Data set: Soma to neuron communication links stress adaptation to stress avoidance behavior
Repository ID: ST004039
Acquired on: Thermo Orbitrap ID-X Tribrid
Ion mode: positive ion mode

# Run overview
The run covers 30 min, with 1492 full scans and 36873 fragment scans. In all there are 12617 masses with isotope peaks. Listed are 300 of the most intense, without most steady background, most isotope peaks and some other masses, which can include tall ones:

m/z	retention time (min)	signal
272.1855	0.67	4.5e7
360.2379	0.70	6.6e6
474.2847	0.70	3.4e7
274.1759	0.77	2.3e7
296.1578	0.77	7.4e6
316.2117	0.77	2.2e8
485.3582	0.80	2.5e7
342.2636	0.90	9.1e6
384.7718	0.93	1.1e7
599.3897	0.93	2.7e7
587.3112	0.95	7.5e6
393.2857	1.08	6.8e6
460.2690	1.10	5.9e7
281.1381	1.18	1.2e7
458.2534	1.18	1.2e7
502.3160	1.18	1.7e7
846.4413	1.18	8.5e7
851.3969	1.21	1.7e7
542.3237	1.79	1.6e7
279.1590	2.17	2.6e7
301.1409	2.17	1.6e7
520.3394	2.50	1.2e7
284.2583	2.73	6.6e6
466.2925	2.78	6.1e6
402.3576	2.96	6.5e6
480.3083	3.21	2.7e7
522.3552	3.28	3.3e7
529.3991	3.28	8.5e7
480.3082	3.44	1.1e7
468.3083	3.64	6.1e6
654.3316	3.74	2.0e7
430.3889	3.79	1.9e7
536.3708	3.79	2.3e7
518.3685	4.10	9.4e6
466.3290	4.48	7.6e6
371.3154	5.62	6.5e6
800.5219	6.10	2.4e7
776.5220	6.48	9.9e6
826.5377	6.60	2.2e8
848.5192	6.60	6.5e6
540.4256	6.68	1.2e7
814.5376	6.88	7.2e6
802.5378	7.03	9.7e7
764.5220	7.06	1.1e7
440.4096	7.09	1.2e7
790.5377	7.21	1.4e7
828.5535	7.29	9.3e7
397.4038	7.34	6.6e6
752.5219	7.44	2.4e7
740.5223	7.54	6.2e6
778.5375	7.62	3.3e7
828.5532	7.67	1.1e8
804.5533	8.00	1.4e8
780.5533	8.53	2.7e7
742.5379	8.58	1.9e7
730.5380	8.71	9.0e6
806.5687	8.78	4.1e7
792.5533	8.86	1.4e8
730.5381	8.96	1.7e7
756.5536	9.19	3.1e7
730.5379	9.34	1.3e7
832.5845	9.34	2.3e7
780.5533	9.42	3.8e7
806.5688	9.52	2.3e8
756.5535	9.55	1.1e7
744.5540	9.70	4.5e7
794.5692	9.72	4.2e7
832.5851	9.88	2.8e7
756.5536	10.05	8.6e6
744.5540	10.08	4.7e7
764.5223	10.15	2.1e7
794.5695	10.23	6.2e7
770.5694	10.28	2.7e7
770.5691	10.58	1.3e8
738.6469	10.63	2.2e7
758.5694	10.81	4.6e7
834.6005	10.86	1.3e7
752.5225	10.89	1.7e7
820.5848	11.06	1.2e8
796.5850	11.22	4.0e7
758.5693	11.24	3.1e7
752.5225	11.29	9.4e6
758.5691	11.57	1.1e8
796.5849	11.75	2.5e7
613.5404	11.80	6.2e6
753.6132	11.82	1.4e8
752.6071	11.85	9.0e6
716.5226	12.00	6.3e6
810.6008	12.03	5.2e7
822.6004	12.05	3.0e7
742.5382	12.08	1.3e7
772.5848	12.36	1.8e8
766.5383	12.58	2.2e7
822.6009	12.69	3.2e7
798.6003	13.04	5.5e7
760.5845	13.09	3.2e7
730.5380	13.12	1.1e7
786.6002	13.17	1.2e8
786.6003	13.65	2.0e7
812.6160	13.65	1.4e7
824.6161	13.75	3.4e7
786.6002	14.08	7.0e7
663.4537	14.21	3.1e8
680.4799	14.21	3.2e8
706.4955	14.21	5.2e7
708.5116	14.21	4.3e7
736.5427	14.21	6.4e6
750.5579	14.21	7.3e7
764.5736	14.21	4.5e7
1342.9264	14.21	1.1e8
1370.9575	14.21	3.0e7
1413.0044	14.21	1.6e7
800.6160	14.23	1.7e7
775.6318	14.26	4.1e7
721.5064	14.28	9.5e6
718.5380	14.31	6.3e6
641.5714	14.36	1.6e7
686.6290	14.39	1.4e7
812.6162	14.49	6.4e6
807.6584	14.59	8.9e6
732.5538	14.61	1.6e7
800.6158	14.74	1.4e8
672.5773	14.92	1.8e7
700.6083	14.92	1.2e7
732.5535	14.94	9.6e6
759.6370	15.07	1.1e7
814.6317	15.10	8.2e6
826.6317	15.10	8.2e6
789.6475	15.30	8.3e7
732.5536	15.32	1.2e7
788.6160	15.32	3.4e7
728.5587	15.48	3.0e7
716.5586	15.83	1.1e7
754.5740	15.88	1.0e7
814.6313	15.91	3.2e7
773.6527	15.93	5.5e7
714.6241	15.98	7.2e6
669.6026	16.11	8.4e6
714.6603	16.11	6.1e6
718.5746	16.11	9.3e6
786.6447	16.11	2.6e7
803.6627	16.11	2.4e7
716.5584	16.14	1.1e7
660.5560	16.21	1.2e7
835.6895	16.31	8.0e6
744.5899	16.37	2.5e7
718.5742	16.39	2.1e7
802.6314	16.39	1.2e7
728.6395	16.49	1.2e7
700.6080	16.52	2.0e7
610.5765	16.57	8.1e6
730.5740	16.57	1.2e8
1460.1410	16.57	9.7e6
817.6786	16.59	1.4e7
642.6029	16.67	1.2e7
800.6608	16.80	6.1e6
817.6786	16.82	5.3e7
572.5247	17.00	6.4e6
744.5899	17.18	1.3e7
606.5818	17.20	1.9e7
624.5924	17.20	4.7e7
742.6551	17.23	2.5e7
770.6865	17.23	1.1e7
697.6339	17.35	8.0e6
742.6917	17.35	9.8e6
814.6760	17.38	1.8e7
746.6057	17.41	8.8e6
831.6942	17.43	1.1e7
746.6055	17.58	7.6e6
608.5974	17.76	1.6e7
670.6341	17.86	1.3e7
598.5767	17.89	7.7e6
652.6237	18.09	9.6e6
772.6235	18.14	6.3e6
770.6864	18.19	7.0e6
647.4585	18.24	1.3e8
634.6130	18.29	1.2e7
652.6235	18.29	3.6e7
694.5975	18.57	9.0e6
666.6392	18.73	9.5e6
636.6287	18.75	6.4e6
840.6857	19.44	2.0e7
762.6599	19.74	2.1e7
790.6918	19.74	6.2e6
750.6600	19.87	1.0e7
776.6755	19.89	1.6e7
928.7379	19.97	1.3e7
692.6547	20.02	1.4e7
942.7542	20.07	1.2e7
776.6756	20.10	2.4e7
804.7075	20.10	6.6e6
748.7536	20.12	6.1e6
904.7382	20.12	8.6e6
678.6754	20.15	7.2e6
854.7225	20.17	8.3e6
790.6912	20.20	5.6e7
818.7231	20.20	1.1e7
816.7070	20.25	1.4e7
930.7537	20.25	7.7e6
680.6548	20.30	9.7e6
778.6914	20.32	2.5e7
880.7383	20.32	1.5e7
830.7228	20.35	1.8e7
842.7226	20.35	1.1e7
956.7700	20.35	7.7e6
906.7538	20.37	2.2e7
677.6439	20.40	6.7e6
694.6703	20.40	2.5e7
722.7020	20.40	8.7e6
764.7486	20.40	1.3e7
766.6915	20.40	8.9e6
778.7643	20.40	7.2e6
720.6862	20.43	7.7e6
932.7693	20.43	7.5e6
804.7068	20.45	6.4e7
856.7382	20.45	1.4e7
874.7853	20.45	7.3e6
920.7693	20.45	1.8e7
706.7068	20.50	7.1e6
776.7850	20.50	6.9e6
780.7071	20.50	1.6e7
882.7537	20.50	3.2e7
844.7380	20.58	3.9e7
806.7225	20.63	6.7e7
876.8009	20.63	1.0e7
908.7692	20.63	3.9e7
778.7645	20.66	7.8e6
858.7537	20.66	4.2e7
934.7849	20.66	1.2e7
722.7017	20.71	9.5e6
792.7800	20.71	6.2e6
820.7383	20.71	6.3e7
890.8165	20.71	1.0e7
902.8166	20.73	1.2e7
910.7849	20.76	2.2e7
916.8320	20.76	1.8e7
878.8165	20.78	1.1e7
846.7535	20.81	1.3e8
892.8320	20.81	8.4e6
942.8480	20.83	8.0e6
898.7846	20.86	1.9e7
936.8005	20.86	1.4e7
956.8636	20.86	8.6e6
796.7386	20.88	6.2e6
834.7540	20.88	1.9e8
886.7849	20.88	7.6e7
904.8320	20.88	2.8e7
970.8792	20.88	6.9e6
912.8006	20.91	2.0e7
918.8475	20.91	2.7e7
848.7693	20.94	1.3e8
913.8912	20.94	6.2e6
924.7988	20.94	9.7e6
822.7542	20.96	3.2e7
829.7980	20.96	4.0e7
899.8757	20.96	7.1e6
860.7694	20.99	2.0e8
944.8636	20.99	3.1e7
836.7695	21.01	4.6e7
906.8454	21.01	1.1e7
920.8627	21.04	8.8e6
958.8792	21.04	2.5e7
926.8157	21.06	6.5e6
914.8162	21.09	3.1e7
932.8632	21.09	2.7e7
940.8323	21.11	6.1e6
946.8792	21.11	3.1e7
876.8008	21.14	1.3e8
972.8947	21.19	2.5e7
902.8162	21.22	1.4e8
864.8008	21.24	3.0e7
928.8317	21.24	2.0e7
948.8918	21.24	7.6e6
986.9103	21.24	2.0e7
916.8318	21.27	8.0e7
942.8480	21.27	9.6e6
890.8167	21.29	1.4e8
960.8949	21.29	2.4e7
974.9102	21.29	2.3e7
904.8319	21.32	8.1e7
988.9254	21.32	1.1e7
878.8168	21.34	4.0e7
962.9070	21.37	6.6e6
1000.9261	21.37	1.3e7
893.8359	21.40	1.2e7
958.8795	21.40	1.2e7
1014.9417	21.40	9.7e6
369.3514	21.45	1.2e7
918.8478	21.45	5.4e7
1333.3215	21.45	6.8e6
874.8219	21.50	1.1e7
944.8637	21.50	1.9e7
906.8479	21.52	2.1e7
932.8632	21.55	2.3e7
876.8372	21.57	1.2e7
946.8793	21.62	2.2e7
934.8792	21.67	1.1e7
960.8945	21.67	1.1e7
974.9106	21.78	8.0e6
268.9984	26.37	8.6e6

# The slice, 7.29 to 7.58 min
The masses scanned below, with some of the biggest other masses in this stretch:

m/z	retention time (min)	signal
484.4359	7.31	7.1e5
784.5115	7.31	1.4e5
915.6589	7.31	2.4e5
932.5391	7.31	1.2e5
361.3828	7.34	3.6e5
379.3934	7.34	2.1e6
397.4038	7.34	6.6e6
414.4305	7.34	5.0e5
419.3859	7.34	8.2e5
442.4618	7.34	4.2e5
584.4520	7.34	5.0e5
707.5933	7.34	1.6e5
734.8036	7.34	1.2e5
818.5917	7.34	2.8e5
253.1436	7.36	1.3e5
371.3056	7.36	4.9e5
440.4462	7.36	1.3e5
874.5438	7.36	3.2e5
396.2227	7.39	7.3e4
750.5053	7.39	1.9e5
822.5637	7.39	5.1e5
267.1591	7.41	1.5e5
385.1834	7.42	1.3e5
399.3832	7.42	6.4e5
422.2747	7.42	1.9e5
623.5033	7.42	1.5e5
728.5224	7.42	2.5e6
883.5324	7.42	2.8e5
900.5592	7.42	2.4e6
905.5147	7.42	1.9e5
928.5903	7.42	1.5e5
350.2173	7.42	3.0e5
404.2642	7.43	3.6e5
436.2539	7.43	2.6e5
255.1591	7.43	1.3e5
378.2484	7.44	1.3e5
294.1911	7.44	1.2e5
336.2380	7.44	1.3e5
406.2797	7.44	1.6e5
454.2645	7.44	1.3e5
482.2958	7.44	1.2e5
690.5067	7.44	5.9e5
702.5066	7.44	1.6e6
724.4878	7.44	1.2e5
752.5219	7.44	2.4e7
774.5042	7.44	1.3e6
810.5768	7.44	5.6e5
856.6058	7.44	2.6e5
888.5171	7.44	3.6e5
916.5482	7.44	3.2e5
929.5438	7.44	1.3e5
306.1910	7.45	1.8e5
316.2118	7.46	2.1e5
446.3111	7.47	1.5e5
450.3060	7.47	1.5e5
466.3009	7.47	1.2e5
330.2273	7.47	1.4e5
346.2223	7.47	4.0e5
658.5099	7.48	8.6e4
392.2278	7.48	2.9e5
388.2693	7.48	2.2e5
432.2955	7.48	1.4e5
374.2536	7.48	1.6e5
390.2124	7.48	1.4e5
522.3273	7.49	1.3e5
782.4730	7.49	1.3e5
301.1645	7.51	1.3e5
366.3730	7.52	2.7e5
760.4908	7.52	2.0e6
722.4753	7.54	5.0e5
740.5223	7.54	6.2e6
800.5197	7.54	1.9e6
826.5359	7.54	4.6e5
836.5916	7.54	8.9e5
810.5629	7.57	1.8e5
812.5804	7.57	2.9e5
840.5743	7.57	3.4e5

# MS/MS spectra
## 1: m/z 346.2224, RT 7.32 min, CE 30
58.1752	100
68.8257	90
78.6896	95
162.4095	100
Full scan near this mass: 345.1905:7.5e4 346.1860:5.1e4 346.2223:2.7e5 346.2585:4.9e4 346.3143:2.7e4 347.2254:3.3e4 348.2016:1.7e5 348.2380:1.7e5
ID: Ion formula probably C17H32NO6+. A better scan would help confirm this. Some main peaks are unassigned, so the spectrum may be mixed.

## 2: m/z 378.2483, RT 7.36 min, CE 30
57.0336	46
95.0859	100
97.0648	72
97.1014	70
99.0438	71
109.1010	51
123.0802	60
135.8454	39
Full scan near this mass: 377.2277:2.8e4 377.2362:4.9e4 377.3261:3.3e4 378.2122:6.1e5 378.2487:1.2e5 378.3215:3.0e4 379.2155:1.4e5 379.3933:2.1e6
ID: Ion formula probably C18H36NO7+. A better scan would help confirm this. (p = 0.84) The spectrum may be mixed.
Peak assignments: 57.0336 = C3H5O+ | 95.0859 = C7H11+ | 97.0648 = C6H9O+ | 97.1014 = C7H13+ | 99.0438 = C5H7O2+ | 109.1010 = C8H13+ | 123.0802 = C8H11O+

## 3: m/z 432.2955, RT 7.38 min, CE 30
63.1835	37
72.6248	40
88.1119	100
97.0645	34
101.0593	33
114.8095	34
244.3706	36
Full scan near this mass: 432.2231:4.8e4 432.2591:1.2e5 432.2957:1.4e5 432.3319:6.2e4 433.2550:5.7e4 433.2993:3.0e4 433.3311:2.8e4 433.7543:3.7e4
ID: Ion formula probably C22H42NO7+. (p = 0.71) The spectrum may be mixed.
Peak assignments: 88.1119 = C5H14N+ | 97.0645 = C6H9O+ | 101.0593 = C5H9O2+

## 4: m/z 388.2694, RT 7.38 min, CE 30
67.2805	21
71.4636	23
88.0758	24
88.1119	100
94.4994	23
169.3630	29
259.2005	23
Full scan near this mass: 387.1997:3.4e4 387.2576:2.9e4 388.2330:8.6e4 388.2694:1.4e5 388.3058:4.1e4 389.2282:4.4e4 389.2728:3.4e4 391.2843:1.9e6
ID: Ion formula probably C20H38NO6+. A better scan would help confirm this. (p = 0.88) The spectrum may be mixed.
Peak assignments: 88.0758 = C4H10NO+ | 88.1119 = C5H14N+

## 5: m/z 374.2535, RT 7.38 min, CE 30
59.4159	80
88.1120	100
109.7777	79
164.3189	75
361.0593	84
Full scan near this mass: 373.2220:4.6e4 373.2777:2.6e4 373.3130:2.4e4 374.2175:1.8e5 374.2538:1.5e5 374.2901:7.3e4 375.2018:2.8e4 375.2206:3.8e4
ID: Ion formula probably C19H36NO6+. A better scan would help confirm this. Some main peaks are unassigned, so the spectrum may be mixed. The spectrum may be mixed.

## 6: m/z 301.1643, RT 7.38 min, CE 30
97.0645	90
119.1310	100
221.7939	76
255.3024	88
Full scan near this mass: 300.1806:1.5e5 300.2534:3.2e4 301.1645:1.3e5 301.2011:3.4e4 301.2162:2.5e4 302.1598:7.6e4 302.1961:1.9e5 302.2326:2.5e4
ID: Ion formula probably C15H25O6+. This ion alone may not settle the call. Some main peaks are unassigned, so the spectrum may be mixed.

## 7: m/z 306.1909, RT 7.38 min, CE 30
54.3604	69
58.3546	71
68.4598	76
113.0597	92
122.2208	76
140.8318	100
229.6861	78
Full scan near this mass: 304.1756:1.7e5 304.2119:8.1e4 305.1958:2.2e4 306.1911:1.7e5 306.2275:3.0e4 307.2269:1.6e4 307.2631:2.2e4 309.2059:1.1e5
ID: Ion formula probably C14H28NO6+. A better scan would help confirm this. Some main peaks are unassigned, so the spectrum may be mixed.

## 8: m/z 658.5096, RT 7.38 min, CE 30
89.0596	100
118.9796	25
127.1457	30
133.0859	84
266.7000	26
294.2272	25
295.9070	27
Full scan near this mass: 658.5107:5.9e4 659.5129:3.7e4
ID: Ion formula probably C33H72NO11+. (p = 0.81).
Peak assignments: 89.0596 = C4H9O2+ | 133.0859 = C6H13O3+ | 294.2272 = C14H32NO5+

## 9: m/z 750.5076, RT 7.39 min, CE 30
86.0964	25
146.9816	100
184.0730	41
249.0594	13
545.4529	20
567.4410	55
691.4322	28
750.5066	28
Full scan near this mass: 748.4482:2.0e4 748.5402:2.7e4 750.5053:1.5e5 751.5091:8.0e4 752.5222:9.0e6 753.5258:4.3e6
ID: Ion C40H74NNaO8P+, likely [M+Na]+ of C40H74NO8P; structure open. (p = 0.79).
Peak assignments: 86.0964 = C5H12N+ | 146.9816 = C2H5NaO4P+ | 545.4529 = C33H62NaO4+ | 567.4410 = C37H59O4+ | 750.5066 = C40H74NNaO8P+ precursor

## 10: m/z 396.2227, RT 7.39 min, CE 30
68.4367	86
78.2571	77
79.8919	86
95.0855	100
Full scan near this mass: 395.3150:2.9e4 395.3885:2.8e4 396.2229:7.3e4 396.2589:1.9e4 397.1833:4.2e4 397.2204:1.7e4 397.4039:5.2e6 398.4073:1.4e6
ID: Ion formula C17H34NO9+; adduct and structure open. This ion alone may not settle the call. Some main peaks are unassigned, so the spectrum may be mixed.

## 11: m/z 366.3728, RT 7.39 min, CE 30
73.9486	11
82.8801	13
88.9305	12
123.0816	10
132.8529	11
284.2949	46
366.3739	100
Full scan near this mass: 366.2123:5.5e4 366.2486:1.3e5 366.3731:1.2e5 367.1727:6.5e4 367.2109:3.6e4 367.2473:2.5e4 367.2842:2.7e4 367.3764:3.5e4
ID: Ion formula C24H48NO+; adduct and structure open. A better scan would help confirm this. The spectrum may be mixed.

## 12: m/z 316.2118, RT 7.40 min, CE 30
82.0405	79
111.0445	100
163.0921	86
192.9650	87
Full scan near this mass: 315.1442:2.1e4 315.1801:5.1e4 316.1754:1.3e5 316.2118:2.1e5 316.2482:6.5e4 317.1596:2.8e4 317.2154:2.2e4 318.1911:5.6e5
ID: Ion formula probably C16H30NO5+. A better scan would help confirm this. (p = 0.81).
Peak assignments: 111.0445 = C6H7O2+

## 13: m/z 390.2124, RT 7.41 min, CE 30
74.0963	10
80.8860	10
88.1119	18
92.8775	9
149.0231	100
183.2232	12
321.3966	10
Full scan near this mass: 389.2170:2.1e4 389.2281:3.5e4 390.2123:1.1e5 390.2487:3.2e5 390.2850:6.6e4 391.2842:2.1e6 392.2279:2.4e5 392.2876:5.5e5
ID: Ion formula probably C18H32NO8+. The call may need more than this one scan. (p = 0.68) The spectrum may be mixed.
Peak assignments: 149.0231 = C8H5O3+

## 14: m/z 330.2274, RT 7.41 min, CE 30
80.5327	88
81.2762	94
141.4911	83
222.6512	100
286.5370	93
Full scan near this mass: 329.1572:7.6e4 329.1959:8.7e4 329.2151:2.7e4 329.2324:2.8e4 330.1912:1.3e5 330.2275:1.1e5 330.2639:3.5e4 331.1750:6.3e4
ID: Ion formula probably C17H32NO5+. A better scan would help confirm this. Some main peaks are unassigned, so the spectrum may be mixed. The spectrum may be mixed.

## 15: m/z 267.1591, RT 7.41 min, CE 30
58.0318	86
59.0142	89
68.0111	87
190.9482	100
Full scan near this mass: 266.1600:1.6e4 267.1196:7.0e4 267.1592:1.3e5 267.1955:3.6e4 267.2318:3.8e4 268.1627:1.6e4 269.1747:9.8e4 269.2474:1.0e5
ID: Ion formula C15H23O4+; adduct and structure open. A better scan would help confirm this. The spectrum may be mixed.

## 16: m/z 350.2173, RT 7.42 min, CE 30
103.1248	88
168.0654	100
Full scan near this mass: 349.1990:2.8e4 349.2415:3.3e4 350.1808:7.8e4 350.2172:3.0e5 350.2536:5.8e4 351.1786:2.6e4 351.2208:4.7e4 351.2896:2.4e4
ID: Ion formula probably C16H32NO7+. This ion alone may not settle the call. (p = 0.87).
Peak assignments: 168.0654 = C8H10NO3+

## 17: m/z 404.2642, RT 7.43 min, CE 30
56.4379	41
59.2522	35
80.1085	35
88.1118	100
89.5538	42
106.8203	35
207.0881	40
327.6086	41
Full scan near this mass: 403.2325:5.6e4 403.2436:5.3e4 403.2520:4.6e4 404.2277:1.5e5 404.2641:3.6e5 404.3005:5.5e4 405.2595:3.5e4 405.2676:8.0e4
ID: Ion formula probably C20H38NO7+. This ion alone may not settle the call. Some main peaks are unassigned, so the spectrum may be mixed.

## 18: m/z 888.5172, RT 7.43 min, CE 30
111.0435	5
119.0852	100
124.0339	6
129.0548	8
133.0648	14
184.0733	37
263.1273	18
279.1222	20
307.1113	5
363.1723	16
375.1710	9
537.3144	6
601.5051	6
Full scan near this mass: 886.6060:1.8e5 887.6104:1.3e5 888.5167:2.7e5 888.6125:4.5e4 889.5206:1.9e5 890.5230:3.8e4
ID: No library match. No confident formula. By mass alone: 129.0548 C6H9O3+, 119.0852 C9H11+, 111.0435 C6H7O2+.

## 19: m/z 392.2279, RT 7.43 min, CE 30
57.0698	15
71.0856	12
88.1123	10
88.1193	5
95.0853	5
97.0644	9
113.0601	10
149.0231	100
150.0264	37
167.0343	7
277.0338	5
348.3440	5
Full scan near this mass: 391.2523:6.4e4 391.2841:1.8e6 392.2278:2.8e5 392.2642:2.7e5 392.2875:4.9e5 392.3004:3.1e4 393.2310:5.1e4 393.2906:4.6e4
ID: Ion formula probably C18H34NO8+. The call may need more than this one scan. (p = 0.73) The spectrum may be mixed.
Peak assignments: 57.0698 = C4H9+ | 71.0856 = C5H11+ | 95.0853 = C7H11+ | 97.0644 = C6H9O+ | 113.0601 = C6H9O2+ | 149.0231 = C8H5O3+ | 167.0343 = C8H7O4+

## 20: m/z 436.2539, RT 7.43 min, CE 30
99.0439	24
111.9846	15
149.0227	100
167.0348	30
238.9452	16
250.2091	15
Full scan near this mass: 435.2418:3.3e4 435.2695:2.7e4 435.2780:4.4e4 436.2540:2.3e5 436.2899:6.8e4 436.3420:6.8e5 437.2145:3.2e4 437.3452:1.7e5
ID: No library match. No confident formula. By mass alone: 149.0227 C8H5O3+, 99.0439 C5H7O2+. The spectrum may be mixed.

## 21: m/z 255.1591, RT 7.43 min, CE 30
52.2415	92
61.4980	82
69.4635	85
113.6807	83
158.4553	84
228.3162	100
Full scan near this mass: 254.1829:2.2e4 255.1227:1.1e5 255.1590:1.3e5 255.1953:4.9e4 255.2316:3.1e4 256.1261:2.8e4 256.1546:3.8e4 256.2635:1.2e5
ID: Ion formula probably C14H23O4+. A better scan would help confirm this. Some main peaks are unassigned, so the spectrum may be mixed. The spectrum may be mixed.

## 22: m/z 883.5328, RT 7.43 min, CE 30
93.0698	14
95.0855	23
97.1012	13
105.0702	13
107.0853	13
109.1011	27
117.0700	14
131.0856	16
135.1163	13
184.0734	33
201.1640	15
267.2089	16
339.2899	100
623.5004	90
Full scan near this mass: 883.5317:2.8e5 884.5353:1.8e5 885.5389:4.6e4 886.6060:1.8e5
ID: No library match. No confident formula. By mass alone: 135.1163 C10H15+, 131.0856 C10H11+, 117.0700 C9H9+, 109.1011 C8H13+, 107.0853 C8H11+, 97.1012 C7H13+, 95.0855 C7H11+, 93.0698 C7H9+.

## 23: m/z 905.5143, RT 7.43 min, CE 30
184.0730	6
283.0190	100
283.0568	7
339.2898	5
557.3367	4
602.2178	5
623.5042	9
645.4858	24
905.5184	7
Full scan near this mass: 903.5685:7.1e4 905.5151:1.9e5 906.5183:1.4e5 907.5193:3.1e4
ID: [M+Na]+ of PI 38:6, C47H79O13P. (p = 0.95).
Peak assignments: 283.0190 = C6H13NaO9P+ | 905.5184 = C47H79NaO13P+ precursor

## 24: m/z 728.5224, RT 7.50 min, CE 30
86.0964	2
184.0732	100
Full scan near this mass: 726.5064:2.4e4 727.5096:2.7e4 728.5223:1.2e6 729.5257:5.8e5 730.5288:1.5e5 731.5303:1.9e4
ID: Comes out with scan 9, and the two masses fit one molecule, C40H74NO8P, as [M+Na]+ there and [M+H]+ here. [M+H]+ of PC 32:3, C40H74NO8P. (p = 0.97).
Peak assignments: 184.0732 = C5H15NO4P+

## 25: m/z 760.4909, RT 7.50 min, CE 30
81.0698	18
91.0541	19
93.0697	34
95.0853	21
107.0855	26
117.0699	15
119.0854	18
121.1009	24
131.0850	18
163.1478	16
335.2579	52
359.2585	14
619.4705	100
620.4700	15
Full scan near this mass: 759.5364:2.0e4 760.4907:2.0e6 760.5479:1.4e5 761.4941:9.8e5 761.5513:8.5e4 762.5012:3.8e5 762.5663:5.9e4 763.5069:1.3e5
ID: Ion formula C43H71NO8P+; adduct and structure open. (p = 1.00).
Peak assignments: 81.0698 = C6H9+ | 91.0541 = C7H7+ | 93.0697 = C7H9+ | 95.0853 = C7H11+ | 107.0855 = C8H11+ | 117.0699 = C9H9+ | 119.0854 = C9H11+ | 121.1009 = C9H13+ | 131.0850 = C10H11+ | 163.1478 = C12H19+ | 335.2579 = C21H35O3+ | 619.4705 = C41H63O4+

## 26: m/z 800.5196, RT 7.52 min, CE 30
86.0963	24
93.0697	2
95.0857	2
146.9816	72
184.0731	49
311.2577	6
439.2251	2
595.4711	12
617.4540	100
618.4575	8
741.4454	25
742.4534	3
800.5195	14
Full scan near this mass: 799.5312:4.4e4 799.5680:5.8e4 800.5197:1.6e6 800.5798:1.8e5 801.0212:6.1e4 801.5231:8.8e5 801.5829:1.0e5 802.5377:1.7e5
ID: Ion C44H76NNaO8P+, likely [M+Na]+ of C44H76NO8P; structure open. (p = 0.92). Likely class: Glycerophospholipids.
Peak assignments: 86.0963 = C5H12N+ | 146.9816 = C2H5NaO4P+ | 311.2577 = C19H35O3+ | 595.4711 = C39H63O4+ | 741.4454 = C41H67NaO8P+ | 800.5195 = C44H76NNaO8P+ precursor

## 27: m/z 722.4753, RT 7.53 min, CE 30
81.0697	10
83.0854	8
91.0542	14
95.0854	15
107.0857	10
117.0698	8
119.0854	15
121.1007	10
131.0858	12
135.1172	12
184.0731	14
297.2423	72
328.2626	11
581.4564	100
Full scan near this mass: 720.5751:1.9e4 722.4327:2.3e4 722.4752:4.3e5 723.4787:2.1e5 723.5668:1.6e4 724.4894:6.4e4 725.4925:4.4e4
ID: Ion formula C40H69NO8P+; adduct and structure open. (p = 1.00). Likely class: Glycerophospholipids.
Peak assignments: 81.0697 = C6H9+ | 83.0854 = C6H11+ | 91.0542 = C7H7+ | 95.0854 = C7H11+ | 107.0857 = C8H11+ | 117.0698 = C9H9+ | 119.0854 = C9H11+ | 121.1007 = C9H13+ | 131.0858 = C10H11+ | 135.1172 = C10H15+ | 184.0731 = C5H15NO4P+ | 297.2423 = C18H33O3+ | 328.2626 = C22H34NO+ | 581.4564 = C38H61O4+

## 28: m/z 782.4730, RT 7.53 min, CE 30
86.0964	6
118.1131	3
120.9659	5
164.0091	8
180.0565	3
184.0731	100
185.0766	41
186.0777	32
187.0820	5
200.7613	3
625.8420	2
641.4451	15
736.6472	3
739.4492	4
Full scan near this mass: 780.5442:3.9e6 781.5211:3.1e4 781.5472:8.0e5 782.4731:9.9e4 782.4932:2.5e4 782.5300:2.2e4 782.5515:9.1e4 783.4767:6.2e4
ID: Ion formula C43H70NNaO8P+; adduct and structure open. (p = 0.98). Likely class: Glycerophospholipids. This ion alone may not settle the call.
Peak assignments: 86.0964 = C5H12N+

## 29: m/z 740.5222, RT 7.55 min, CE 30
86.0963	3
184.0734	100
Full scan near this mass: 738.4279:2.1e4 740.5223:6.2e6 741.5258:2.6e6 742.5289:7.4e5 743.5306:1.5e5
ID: Ion formula probably C41H75NO8P+.
Peak assignments: 184.0734 = C5H15NO4P+

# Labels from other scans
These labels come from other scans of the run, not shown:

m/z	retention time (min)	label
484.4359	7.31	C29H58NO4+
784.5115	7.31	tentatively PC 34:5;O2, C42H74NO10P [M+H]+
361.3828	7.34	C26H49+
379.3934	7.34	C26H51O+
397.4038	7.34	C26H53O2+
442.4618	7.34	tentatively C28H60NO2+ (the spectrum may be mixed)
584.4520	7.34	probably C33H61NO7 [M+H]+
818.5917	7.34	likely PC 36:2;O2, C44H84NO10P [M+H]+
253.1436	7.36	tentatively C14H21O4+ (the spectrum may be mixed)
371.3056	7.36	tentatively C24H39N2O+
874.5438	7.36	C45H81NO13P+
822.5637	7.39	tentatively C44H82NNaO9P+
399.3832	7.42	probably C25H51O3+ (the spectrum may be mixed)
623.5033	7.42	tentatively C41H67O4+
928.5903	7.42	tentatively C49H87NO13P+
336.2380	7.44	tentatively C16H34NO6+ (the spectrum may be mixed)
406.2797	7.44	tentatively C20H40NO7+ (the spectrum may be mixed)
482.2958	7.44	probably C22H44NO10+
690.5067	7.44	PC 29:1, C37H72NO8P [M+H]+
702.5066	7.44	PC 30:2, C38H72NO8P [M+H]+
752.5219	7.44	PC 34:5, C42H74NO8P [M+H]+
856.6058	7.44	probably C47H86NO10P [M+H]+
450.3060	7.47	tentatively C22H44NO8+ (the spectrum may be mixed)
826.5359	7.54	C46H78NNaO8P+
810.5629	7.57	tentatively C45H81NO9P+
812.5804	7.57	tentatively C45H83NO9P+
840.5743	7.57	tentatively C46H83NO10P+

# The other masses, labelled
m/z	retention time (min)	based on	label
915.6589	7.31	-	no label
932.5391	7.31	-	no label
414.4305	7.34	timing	probably [M+NH4]+ of the molecule that gives 397.4038 (C26H52O2)
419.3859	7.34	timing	probably [M+Na]+ of the molecule that gives 397.4038 (C26H52O2)
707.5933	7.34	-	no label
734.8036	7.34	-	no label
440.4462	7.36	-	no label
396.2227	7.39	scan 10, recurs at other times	probably C17H34NO9+ (the spectrum may be mixed) (perhaps background, or a peak's tail)
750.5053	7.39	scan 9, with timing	probably [M+Na]+ of the molecule that gives 728.5224 (PC 32:3)
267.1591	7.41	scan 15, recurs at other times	probably C15H23O4+ (the spectrum may be mixed) (perhaps background, or a peak's tail)
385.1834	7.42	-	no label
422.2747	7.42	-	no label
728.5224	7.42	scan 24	PC 32:3, C40H74NO8P [M+H]+
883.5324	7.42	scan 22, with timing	probably [M+H]+ of the molecule that gives 905.5147 (PI 38:6)
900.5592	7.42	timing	probably [M+NH4]+ of the molecule that gives 905.5147 (PI 38:6)
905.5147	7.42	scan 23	PI 38:6, C47H79O13P [M+Na]+
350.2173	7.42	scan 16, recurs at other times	tentatively C16H32NO7+ (perhaps background, or a peak's tail)
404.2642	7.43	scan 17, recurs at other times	tentatively C20H38NO7+ (the spectrum may be mixed) (perhaps background, or a peak's tail)
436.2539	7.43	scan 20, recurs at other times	no label (perhaps background, or a peak's tail)
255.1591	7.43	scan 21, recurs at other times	tentatively C14H23O4+ (the spectrum may be mixed) (perhaps background, or a peak's tail)
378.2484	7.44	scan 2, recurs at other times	tentatively C18H36NO7+ (the spectrum may be mixed) (perhaps background, or a peak's tail)
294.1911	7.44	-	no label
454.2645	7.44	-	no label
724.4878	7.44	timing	probably [M+Na]+ of the molecule that gives 702.5066 (PC 30:2)
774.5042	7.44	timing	probably [M+Na]+ of the molecule that gives 752.5219 (PC 34:5)
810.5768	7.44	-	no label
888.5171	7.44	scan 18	no label
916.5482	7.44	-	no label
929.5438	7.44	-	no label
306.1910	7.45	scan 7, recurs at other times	tentatively C14H28NO6+ (the spectrum may be mixed) (perhaps background, or a peak's tail)
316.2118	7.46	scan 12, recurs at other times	tentatively C16H30NO5+ (perhaps background, or a peak's tail)
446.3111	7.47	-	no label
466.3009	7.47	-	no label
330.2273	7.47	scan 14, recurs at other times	tentatively C17H32NO5+ (the spectrum may be mixed) (perhaps background, or a peak's tail)
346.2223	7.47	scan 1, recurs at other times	tentatively C17H32NO6+ (the spectrum may be mixed) (perhaps background, or a peak's tail)
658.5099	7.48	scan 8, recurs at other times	tentatively C33H72NO11+ (perhaps background, or a peak's tail)
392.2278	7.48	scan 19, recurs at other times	tentatively C18H34NO8+ (the spectrum may be mixed) (perhaps background, or a peak's tail)
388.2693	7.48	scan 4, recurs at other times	tentatively C20H38NO6+ (the spectrum may be mixed) (perhaps background, or a peak's tail)
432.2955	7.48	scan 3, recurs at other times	tentatively C22H42NO7+ (the spectrum may be mixed) (perhaps background, or a peak's tail)
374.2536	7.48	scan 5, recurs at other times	tentatively C19H36NO6+ (the spectrum may be mixed) (perhaps background, or a peak's tail)
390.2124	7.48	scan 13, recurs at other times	tentatively C18H32NO8+ (the spectrum may be mixed) (perhaps background, or a peak's tail)
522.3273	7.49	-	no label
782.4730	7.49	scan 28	probably C43H70NNaO8P+
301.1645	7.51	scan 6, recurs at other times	tentatively C15H25O6+ (the spectrum may be mixed) (perhaps background, or a peak's tail)
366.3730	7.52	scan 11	probably C24H48NO+ (the spectrum may be mixed)
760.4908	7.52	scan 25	C43H71NO8P+
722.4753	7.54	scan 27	C40H69NO8P+
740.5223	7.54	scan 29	tentatively C41H75NO8P+
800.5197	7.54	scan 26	probably C44H76NO8P [M+Na]+
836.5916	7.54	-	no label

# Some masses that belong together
- At 7.34 min, 3 masses probably come from one molecule, C26H52O2: 397.4038 [M+H]+, 419.3859 [M+Na]+ and 414.4305 [M+NH4]+.
- At 7.42 min, 2 masses probably come from one molecule, PC 32:3 (C40H74NO8P): 728.5224 [M+H]+ and 750.5053 [M+Na]+.
- At 7.42 min, 3 masses probably come from one molecule, PI 38:6 (C47H79O13P): 905.5147 [M+Na]+, 883.5324 [M+H]+ and 900.5592 [M+NH4]+.
- At 7.44 min, 2 masses probably come from one molecule, PC 34:5 (C42H74NO8P): 752.5219 [M+H]+ and 774.5042 [M+Na]+.
- At 7.44 min, 2 masses probably come from one molecule, PC 30:2 (C38H72NO8P): 702.5066 [M+H]+ and 724.4878 [M+Na]+.